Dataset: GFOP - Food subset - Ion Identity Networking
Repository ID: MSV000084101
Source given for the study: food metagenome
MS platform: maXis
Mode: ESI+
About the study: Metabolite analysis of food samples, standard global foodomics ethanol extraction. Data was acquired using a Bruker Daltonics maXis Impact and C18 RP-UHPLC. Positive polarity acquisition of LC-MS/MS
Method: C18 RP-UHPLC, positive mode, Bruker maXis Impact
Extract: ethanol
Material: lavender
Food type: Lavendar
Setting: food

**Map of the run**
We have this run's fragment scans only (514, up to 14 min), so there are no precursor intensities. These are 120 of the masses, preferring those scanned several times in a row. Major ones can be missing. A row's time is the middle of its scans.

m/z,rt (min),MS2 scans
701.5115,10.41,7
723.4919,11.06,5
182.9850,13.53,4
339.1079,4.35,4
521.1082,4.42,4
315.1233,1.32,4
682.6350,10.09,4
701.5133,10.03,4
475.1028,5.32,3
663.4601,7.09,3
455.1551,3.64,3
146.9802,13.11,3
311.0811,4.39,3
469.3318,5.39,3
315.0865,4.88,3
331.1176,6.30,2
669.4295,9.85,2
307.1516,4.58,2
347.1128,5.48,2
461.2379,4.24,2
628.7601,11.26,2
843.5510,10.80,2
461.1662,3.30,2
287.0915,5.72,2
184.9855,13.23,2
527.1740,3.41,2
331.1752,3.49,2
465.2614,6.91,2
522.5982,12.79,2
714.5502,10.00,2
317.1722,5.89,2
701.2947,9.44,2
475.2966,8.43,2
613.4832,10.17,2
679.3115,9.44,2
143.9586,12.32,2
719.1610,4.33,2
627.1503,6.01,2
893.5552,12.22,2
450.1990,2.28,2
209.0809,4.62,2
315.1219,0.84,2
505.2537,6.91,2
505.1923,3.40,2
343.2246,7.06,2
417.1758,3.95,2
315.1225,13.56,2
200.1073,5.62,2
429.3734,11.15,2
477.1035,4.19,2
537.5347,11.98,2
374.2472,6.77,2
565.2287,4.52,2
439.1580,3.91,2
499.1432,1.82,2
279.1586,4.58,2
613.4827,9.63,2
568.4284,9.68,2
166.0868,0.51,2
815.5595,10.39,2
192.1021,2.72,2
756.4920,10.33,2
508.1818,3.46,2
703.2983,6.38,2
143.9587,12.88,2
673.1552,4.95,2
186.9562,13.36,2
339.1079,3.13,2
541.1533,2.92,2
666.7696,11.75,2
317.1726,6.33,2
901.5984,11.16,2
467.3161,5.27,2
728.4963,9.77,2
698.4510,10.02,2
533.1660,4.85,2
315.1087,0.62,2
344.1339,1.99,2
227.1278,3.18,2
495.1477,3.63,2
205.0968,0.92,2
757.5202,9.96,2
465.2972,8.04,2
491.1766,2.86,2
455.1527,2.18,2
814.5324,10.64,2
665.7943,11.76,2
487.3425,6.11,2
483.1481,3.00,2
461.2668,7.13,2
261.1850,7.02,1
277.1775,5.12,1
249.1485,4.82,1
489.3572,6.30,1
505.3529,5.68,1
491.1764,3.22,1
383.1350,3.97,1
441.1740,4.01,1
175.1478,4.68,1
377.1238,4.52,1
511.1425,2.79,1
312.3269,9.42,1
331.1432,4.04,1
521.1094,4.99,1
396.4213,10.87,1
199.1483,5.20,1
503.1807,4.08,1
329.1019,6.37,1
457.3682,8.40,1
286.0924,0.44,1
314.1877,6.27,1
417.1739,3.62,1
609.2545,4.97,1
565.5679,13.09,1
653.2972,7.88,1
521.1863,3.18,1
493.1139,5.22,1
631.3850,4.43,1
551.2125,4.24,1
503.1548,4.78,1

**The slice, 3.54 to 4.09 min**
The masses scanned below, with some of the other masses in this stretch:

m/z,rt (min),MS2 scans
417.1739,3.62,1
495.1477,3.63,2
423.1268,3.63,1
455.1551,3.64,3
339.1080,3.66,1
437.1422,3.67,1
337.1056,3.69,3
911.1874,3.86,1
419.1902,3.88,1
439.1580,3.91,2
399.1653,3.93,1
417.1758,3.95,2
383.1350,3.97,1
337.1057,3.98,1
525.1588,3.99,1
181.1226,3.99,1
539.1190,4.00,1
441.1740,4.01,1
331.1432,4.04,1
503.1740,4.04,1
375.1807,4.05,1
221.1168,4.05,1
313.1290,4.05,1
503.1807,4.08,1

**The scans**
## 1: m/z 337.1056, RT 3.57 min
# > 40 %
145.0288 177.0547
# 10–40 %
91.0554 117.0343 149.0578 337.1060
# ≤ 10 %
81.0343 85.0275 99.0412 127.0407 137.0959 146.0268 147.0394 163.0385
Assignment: [M+Na]+ of C18H18O5; probably p-Hydroxyphenethyl trans-ferulate, COc1cc(C=CC(=O)OCCc2ccc(O)cc2)ccc1O or a near isomer.
Fragment ions: m/z 81.0343 C5H5O+; m/z 85.0275 C4H5O2+; m/z 99.0412 C3H8NaO2+; m/z 117.0343 C8H5O+; m/z 137.0959 C9H13O+; m/z 145.0288 C9H5O2+; m/z 149.0578 C7H10NaO2+; m/z 163.0385 C9H7O3+; m/z 177.0547 C10H9O3+; m/z 337.1060 C18H18NaO5+ precursor

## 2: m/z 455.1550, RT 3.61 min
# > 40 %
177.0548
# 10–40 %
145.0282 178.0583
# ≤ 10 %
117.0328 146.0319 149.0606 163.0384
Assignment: Composition C21H27O11+; not identified further.
Fragment ions: m/z 145.0282 C9H5O2+; m/z 149.0606 C9H9O2+; m/z 163.0384 C9H7O3+; m/z 177.0548 C10H9O3+

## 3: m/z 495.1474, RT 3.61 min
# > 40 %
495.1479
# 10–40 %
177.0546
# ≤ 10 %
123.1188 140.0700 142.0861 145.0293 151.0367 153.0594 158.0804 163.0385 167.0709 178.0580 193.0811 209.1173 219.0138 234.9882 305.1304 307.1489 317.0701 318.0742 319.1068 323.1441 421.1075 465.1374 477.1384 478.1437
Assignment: Ion formula probably C21H28NaO12+. This ion alone may not settle the call.

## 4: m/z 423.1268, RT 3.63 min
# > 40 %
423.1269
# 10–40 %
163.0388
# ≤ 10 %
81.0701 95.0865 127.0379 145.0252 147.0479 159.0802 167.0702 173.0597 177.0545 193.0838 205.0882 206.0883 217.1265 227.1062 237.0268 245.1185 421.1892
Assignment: By mass alone: 159.0802 C11H11O+, 81.0701 C6H9+.

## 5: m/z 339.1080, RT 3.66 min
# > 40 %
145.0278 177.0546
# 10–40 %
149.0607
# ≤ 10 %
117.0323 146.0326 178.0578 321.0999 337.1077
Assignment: Composition C16H19O8+; not identified further. This scan alone may not settle the call.
Fragment ions: m/z 145.0278 C9H5O2+; m/z 149.0607 C9H9O2+; m/z 177.0546 C10H9O3+

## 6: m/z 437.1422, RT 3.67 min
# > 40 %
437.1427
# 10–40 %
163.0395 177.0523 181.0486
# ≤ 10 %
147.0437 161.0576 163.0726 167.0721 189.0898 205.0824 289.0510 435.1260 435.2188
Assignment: Ion formula probably C19H26NaO10+.
Fragment ions: m/z 147.0437 C9H7O2+; m/z 161.0576 C8H10NaO2+; m/z 163.0395 C9H7O3+; m/z 163.0726 C8H12NaO2+; m/z 177.0523 C8H10NaO3+; m/z 181.0486 C9H9O4+; m/z 437.1427 C19H26NaO10+ precursor

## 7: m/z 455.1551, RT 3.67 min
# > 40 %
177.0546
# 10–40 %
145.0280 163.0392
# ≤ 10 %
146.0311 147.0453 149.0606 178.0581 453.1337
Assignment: Likely formula C21H26O11 ([M+H]+, ion C21H27O11+).
Ranked candidates for C21H26O11 [M+H]+: COc1cc(C=CC(=O)OCC2OC(OC3COC(=O)C3C)C(O)C(O)C2O)ccc1O (in silico), p=0.14; COC(=O)CCC(CC(O)C(=O)OC)(OC(=O)C=Cc1ccc(O)c(OC)c1)C(=O)OC, p=0.03; not listed, p=0.83
Fragment ions: m/z 145.0280 C9H5O2+; m/z 149.0606 C9H9O2+; m/z 163.0392 C9H7O3+; m/z 177.0546 C10H9O3+

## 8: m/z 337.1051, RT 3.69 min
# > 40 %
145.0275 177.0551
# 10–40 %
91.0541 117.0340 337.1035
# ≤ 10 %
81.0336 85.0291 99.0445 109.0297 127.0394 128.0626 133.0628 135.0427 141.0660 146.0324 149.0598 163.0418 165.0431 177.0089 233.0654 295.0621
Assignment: [M+Na]+ of C18H18O5; probably p-Hydroxyphenethyl trans-ferulate, COc1cc(C=CC(=O)OCCc2ccc(O)cc2)ccc1O or a near isomer.
Fragment ions: m/z 81.0336 C5H5O+; m/z 85.0291 C4H5O2+; m/z 91.0541 C7H7+; m/z 99.0445 C5H7O2+; m/z 117.0340 C8H5O+; m/z 127.0394 C6H7O3+; m/z 133.0628 C7H10NaO+; m/z 145.0275 C9H5O2+; m/z 149.0598 C9H9O2+; m/z 177.0551 C10H9O3+; m/z 337.1035 C18H18NaO5+ precursor

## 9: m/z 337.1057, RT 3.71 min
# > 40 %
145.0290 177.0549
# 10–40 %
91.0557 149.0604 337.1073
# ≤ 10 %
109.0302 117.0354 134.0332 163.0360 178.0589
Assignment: [M+Na]+ of C18H18O5; probably p-Hydroxyphenethyl trans-ferulate, COc1cc(C=CC(=O)OCCc2ccc(O)cc2)ccc1O or a near isomer.
Fragment ions: m/z 145.0290 C9H5O2+; m/z 149.0604 C9H9O2+; m/z 163.0360 C7H8NaO3+; m/z 177.0549 C10H9O3+; m/z 337.1073 C18H18NaO5+ precursor

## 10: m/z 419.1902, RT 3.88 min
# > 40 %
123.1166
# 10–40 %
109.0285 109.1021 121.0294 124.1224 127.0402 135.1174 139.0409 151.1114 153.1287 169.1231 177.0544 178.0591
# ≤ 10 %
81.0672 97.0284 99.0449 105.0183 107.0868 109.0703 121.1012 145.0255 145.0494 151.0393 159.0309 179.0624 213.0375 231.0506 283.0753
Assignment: Composition C19H31O10+; not identified further. This scan alone may not settle the call.
Ranked candidates for C19H30O10 [M+H]+: CC(C)C1=CC(OC2OC(COC(=O)CC(=O)O)C(O)C(O)C2O)C(C)(O)CC1, p=0.11; CC(C)C1=C(OC2OC(COC(=O)CC(=O)O)C(O)C(O)C2O)CC(C)(O)CC1, p=0.04; not listed, p=0.85
Fragment ions: m/z 97.0284 C5H5O2+; m/z 99.0449 C5H7O2+; m/z 105.0183 C3H5O4+; m/z 109.0285 C6H5O2+; m/z 109.1021 C8H13+; m/z 121.0294 C7H5O2+; m/z 121.1012 C9H13+; m/z 123.1166 C9H15+; m/z 135.1174 C10H15+; m/z 145.0494 C6H9O4+; m/z 151.0393 C8H7O3+; m/z 151.1114 C10H15O+; m/z 169.1231 C10H17O2+; m/z 177.0544 C10H9O3+; m/z 231.0506 C9H11O7+

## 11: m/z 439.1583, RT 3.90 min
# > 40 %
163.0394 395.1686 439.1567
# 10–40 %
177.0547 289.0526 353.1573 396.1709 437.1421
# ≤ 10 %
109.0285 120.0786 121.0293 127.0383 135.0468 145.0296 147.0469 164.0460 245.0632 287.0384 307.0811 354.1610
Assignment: Likely formula C19H28O10 ([M+Na]+, ion C19H28NaO10+).
Fragment ions: m/z 121.0293 C7H5O2+; m/z 163.0394 C9H7O3+; m/z 177.0547 C10H9O3+; m/z 245.0632 C8H14NaO7+; m/z 287.0384 C9H12NaO9+; m/z 289.0526 C9H14NaO9+; m/z 353.1573 C16H26NaO7+ (C3H2O3 lost); m/z 395.1686 C18H28NaO8+ (CO2 lost); m/z 439.1567 C19H28NaO10+ precursor

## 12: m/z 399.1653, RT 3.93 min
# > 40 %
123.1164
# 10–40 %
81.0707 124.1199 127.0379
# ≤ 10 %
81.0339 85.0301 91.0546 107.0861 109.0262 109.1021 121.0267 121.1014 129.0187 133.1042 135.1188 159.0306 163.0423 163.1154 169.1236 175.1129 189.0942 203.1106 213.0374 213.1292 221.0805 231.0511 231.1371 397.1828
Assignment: Composition C19H27O9+; not identified further. This ion alone may not settle the call.
Fragment ions: m/z 81.0339 C5H5O+; m/z 81.0707 C6H9+; m/z 91.0546 C7H7+; m/z 107.0861 C8H11+; m/z 109.1021 C8H13+; m/z 121.1014 C9H13+; m/z 123.1164 C9H15+; m/z 129.0187 C5H5O4+; m/z 221.0805 C12H13O4+; m/z 231.1371 C15H19O2+

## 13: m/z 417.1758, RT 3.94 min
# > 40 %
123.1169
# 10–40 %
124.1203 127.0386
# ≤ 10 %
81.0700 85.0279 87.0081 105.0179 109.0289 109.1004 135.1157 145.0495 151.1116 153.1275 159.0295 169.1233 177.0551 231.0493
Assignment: Appears at about the same time as scan 11, and together they fit one molecule, C19H28O10, as [M+Na]+ there and [M+H]+ here. That would make the ion C19H29O10+.
Fragment ions: m/z 81.0700 C6H9+; m/z 85.0279 C4H5O2+; m/z 87.0081 C3H3O3+; m/z 109.0289 C6H5O2+; m/z 123.1169 C9H15+; m/z 127.0386 C6H7O3+; m/z 145.0495 C6H9O4+; m/z 151.1116 C10H15O+; m/z 153.1275 C10H17O+; m/z 169.1233 C10H17O2+; m/z 177.0551 C10H9O3+; m/z 231.0493 C9H11O7+

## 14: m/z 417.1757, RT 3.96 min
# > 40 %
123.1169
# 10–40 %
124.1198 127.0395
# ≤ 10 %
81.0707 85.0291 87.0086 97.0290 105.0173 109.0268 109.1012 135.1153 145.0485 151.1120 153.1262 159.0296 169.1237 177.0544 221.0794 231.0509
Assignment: Elutes with scan 11, and the two masses fit one molecule, C19H28O10, as [M+Na]+ there and [M+H]+ here. The ion is then C19H29O10+.
Fragment ions: m/z 81.0707 C6H9+; m/z 85.0291 C4H5O2+; m/z 109.1012 C8H13+; m/z 123.1169 C9H15+; m/z 127.0395 C6H7O3+; m/z 151.1120 C10H15O+; m/z 177.0544 C10H9O3+

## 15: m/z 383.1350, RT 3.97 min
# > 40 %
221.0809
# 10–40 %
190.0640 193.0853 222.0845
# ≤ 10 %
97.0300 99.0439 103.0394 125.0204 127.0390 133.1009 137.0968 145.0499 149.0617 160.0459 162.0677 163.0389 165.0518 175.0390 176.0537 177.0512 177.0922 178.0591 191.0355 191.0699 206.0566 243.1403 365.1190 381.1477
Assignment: Likely formula C18H22O9 ([M+H]+, ion C18H23O9+). This scan alone may not settle the call.
Ranked candidates for C18H22O9 [M+H]+: Ethyl chlorogenate, CCOC(=O)C1(O)CC(O)C(O)C(OC(=O)C=Cc2ccc(O)c(O)c2)C1, p=0.36; Ethyl 4-O-caffeoylquinate, CCOC(=O)C1(O)CC(O)C(OC(=O)C=Cc2ccc(O)c(O)c2)C(O)C1, p=0.05; COC(=O)C1(O)CC(O)C(OC(=O)C=Cc2ccc(O)c(OC)c2)C(O)C1, p=0.03; not listed, p=0.56
Fragment ions: m/z 99.0439 C5H7O2+; m/z 103.0394 C4H7O3+; m/z 127.0390 C6H7O3+; m/z 137.0968 C9H13O+; m/z 145.0499 C6H9O4+; m/z 163.0389 C9H7O3+; m/z 175.0390 C10H7O3+; m/z 193.0853 C11H13O3+; m/z 221.0809 C12H13O4+

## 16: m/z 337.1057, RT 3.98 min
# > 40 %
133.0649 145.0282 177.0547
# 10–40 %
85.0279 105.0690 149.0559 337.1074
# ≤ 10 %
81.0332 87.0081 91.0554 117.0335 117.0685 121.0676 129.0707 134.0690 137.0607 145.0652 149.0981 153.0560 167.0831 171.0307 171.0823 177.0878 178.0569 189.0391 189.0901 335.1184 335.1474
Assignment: Ion formula probably C18H18NaO5+. This scan alone may not settle the call.
Fragment ions: m/z 85.0279 C4H5O2+; m/z 105.0690 C8H9+; m/z 117.0335 C8H5O+; m/z 133.0649 C9H9O+; m/z 145.0282 C9H5O2+; m/z 177.0547 C10H9O3+; m/z 189.0901 C12H13O2+; m/z 337.1074 C18H18NaO5+ precursor

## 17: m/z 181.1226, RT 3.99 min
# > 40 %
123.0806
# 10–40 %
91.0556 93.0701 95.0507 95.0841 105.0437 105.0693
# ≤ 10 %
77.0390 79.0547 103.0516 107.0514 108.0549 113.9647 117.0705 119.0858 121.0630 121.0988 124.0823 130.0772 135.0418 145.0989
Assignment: Likely formula C11H16O2 ([M+H]+, ion C11H17O2+).
Ranked candidates for C11H16O2 [M+H]+: Dihydroactinidiolide, CC1(C)CCCC2(C)OC(=O)C=C12, p=0.13; not listed, p=0.87
Fragment ions: m/z 77.0390 C6H5+; m/z 79.0547 C6H7+; m/z 93.0701 C7H9+ (C4H8O2 lost); m/z 105.0693 C8H9+ (C3H8O2 lost); m/z 117.0705 C9H9+; m/z 119.0858 C9H11+ (C2H6O2 lost); m/z 123.0806 C8H11O+ (C3H6O lost)

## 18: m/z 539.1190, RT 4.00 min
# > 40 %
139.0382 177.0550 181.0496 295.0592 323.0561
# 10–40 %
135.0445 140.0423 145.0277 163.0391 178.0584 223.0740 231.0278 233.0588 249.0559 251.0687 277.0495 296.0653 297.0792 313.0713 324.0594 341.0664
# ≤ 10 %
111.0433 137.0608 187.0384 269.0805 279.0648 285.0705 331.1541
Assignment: Likely formula C27H22O12 ([M+H]+, ion C27H23O12+).
Fragment ions: m/z 111.0433 C6H7O2+; m/z 135.0445 C8H7O2+; m/z 139.0382 C7H7O3+; m/z 145.0277 C9H5O2+; m/z 163.0391 C9H7O3+; m/z 177.0550 C10H9O3+; m/z 181.0496 C9H9O4+; m/z 187.0384 C11H7O3+; m/z 233.0588 C16H9O2+; m/z 269.0805 C16H13O4+; m/z 277.0495 C17H9O4+; m/z 279.0648 C17H11O4+; m/z 295.0592 C17H11O5+; m/z 313.0713 C17H13O6+; m/z 341.0664 C18H13O7+

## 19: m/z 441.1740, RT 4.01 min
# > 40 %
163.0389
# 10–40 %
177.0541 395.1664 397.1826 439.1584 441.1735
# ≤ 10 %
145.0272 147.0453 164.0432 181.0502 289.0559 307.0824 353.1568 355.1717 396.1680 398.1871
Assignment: Likely formula C19H30O10 ([M+Na]+, ion C19H30NaO10+). This scan alone may not settle the call.
Ranked candidates for C19H30O10 [M+Na]+: CC(C)C1=CC(OC2OC(COC(=O)CC(=O)O)C(O)C(O)C2O)C(C)(O)CC1, p=0.14; C=CC(C)(O)CCC=C(C)COC1OC(COC(=O)CC(=O)O)C(O)C(O)C1O (in silico), p=0.04; not listed, p=0.82
Fragment ions: m/z 163.0389 C9H7O3+; m/z 177.0541 C10H9O3+; m/z 353.1568 C16H26NaO7+ (C3H4O3 lost); m/z 355.1717 C16H28NaO7+ (C3H2O3 lost); m/z 397.1826 C18H30NaO8+ (CO2 lost); m/z 441.1735 C19H30NaO10+ precursor

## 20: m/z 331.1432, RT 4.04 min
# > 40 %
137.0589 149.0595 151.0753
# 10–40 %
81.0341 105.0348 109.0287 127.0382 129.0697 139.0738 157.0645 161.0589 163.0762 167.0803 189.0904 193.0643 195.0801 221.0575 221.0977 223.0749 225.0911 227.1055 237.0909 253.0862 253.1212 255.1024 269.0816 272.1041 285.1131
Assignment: By mass alone: 157.0645 C11H9O+, 151.0753 C9H11O2+, 129.0697 C10H9+, 109.0287 C6H5O2+.

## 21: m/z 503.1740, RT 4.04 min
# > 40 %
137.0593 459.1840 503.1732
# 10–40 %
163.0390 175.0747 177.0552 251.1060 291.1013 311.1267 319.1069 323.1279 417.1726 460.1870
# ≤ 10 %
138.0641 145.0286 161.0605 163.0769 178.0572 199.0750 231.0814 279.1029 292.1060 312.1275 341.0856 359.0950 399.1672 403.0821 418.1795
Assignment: Neutral losses: CO2 to 459.1840, C3H2O3 to 417.1726.

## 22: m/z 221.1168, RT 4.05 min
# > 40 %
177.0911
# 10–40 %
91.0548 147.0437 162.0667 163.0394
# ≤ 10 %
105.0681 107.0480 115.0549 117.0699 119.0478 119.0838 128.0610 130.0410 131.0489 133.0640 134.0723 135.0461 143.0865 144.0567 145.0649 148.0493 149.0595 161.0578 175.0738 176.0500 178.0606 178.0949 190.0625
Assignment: Composition C13H17O3+; not identified further.
Fragment ions: m/z 91.0548 C7H7+; m/z 115.0549 C9H7+; m/z 117.0699 C9H9+; m/z 131.0489 C9H7O+ (C4H10O2 lost); m/z 133.0640 C9H9O+ (C4H8O2 lost); m/z 143.0865 C11H11+ (C2H6O3 lost); m/z 147.0437 C9H7O2+ (C4H10O lost); m/z 149.0595 C9H9O2+ (C4H8O lost); m/z 162.0667 C10H10O2+•; m/z 163.0394 C9H7O3+ (C4H10 lost); m/z 177.0911 C11H13O2+ (C2H4O lost)

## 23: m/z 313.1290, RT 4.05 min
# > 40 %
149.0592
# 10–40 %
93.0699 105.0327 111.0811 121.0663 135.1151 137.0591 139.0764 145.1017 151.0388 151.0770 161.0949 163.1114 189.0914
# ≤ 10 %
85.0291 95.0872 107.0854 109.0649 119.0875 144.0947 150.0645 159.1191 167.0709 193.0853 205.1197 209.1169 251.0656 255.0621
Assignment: Likely formula C15H20O7 ([M+H]+, ion C15H21O7+). This scan alone may not settle the call.
Ranked candidates for C15H20O7 [M+H]+: 2-[2-[2-(2-benzoyloxyethoxy)ethoxy]ethoxy]acetic acid, O=C(O)COCCOCCOCCOC(=O)c1ccccc1, p=0.16; not listed, p=0.84
Fragment ions: m/z 85.0291 C4H5O2+; m/z 93.0699 C7H9+; m/z 105.0327 C7H5O+; m/z 107.0854 C8H11+; m/z 109.0649 C7H9O+; m/z 111.0811 C7H11O+; m/z 137.0591 C8H9O2+; m/z 145.1017 C11H13+; m/z 149.0592 C9H9O2+; m/z 151.0388 C8H7O3+; m/z 163.1114 C11H15O+; m/z 167.0709 C9H11O3+; m/z 189.0914 C12H13O2+; m/z 193.0853 C11H13O3+; m/z 209.1169 C12H17O3+

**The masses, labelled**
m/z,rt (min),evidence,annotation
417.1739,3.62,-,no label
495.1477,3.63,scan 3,tentatively C21H28NaO12+
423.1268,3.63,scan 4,no label
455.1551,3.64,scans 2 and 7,probably C21H26O11 [M+H]+
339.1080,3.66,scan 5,probably C16H19O8+
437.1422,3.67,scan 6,tentatively C19H26NaO10+
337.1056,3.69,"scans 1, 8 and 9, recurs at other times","likely p-Hydroxyphenethyl trans-ferulate or an isomer, C18H18O5 [M+Na]+ (perhaps background, or a peak's tail)"
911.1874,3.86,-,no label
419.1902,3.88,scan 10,probably C19H31O10+
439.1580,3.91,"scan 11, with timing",probably [M+Na]+ of the molecule that gives 417.1758 (C19H28O10)
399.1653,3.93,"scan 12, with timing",probably [M+H-H2O]+ of the molecule that gives 417.1758 (C19H28O10)
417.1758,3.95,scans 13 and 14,probably C19H28O10 [M+H]+
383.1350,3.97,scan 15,probably C18H22O9 [M+H]+
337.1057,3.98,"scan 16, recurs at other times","tentatively C18H18NaO5+ (perhaps background, or a peak's tail)"
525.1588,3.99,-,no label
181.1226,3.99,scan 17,probably C11H16O2 [M+H]+
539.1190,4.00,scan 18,probably C27H22O12 [M+H]+
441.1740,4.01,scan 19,probably C19H30O10 [M+Na]+
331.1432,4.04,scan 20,no label
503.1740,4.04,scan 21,no label
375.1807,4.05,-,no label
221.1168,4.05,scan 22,C13H17O3+
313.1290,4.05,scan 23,probably C15H20O7 [M+H]+
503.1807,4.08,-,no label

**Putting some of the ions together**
- At 3.95 min, 3 masses probably come from one molecule, C19H28O10: 417.1758 [M+H]+, 439.1580 [M+Na]+ and 399.1653 [M+H-H2O]+.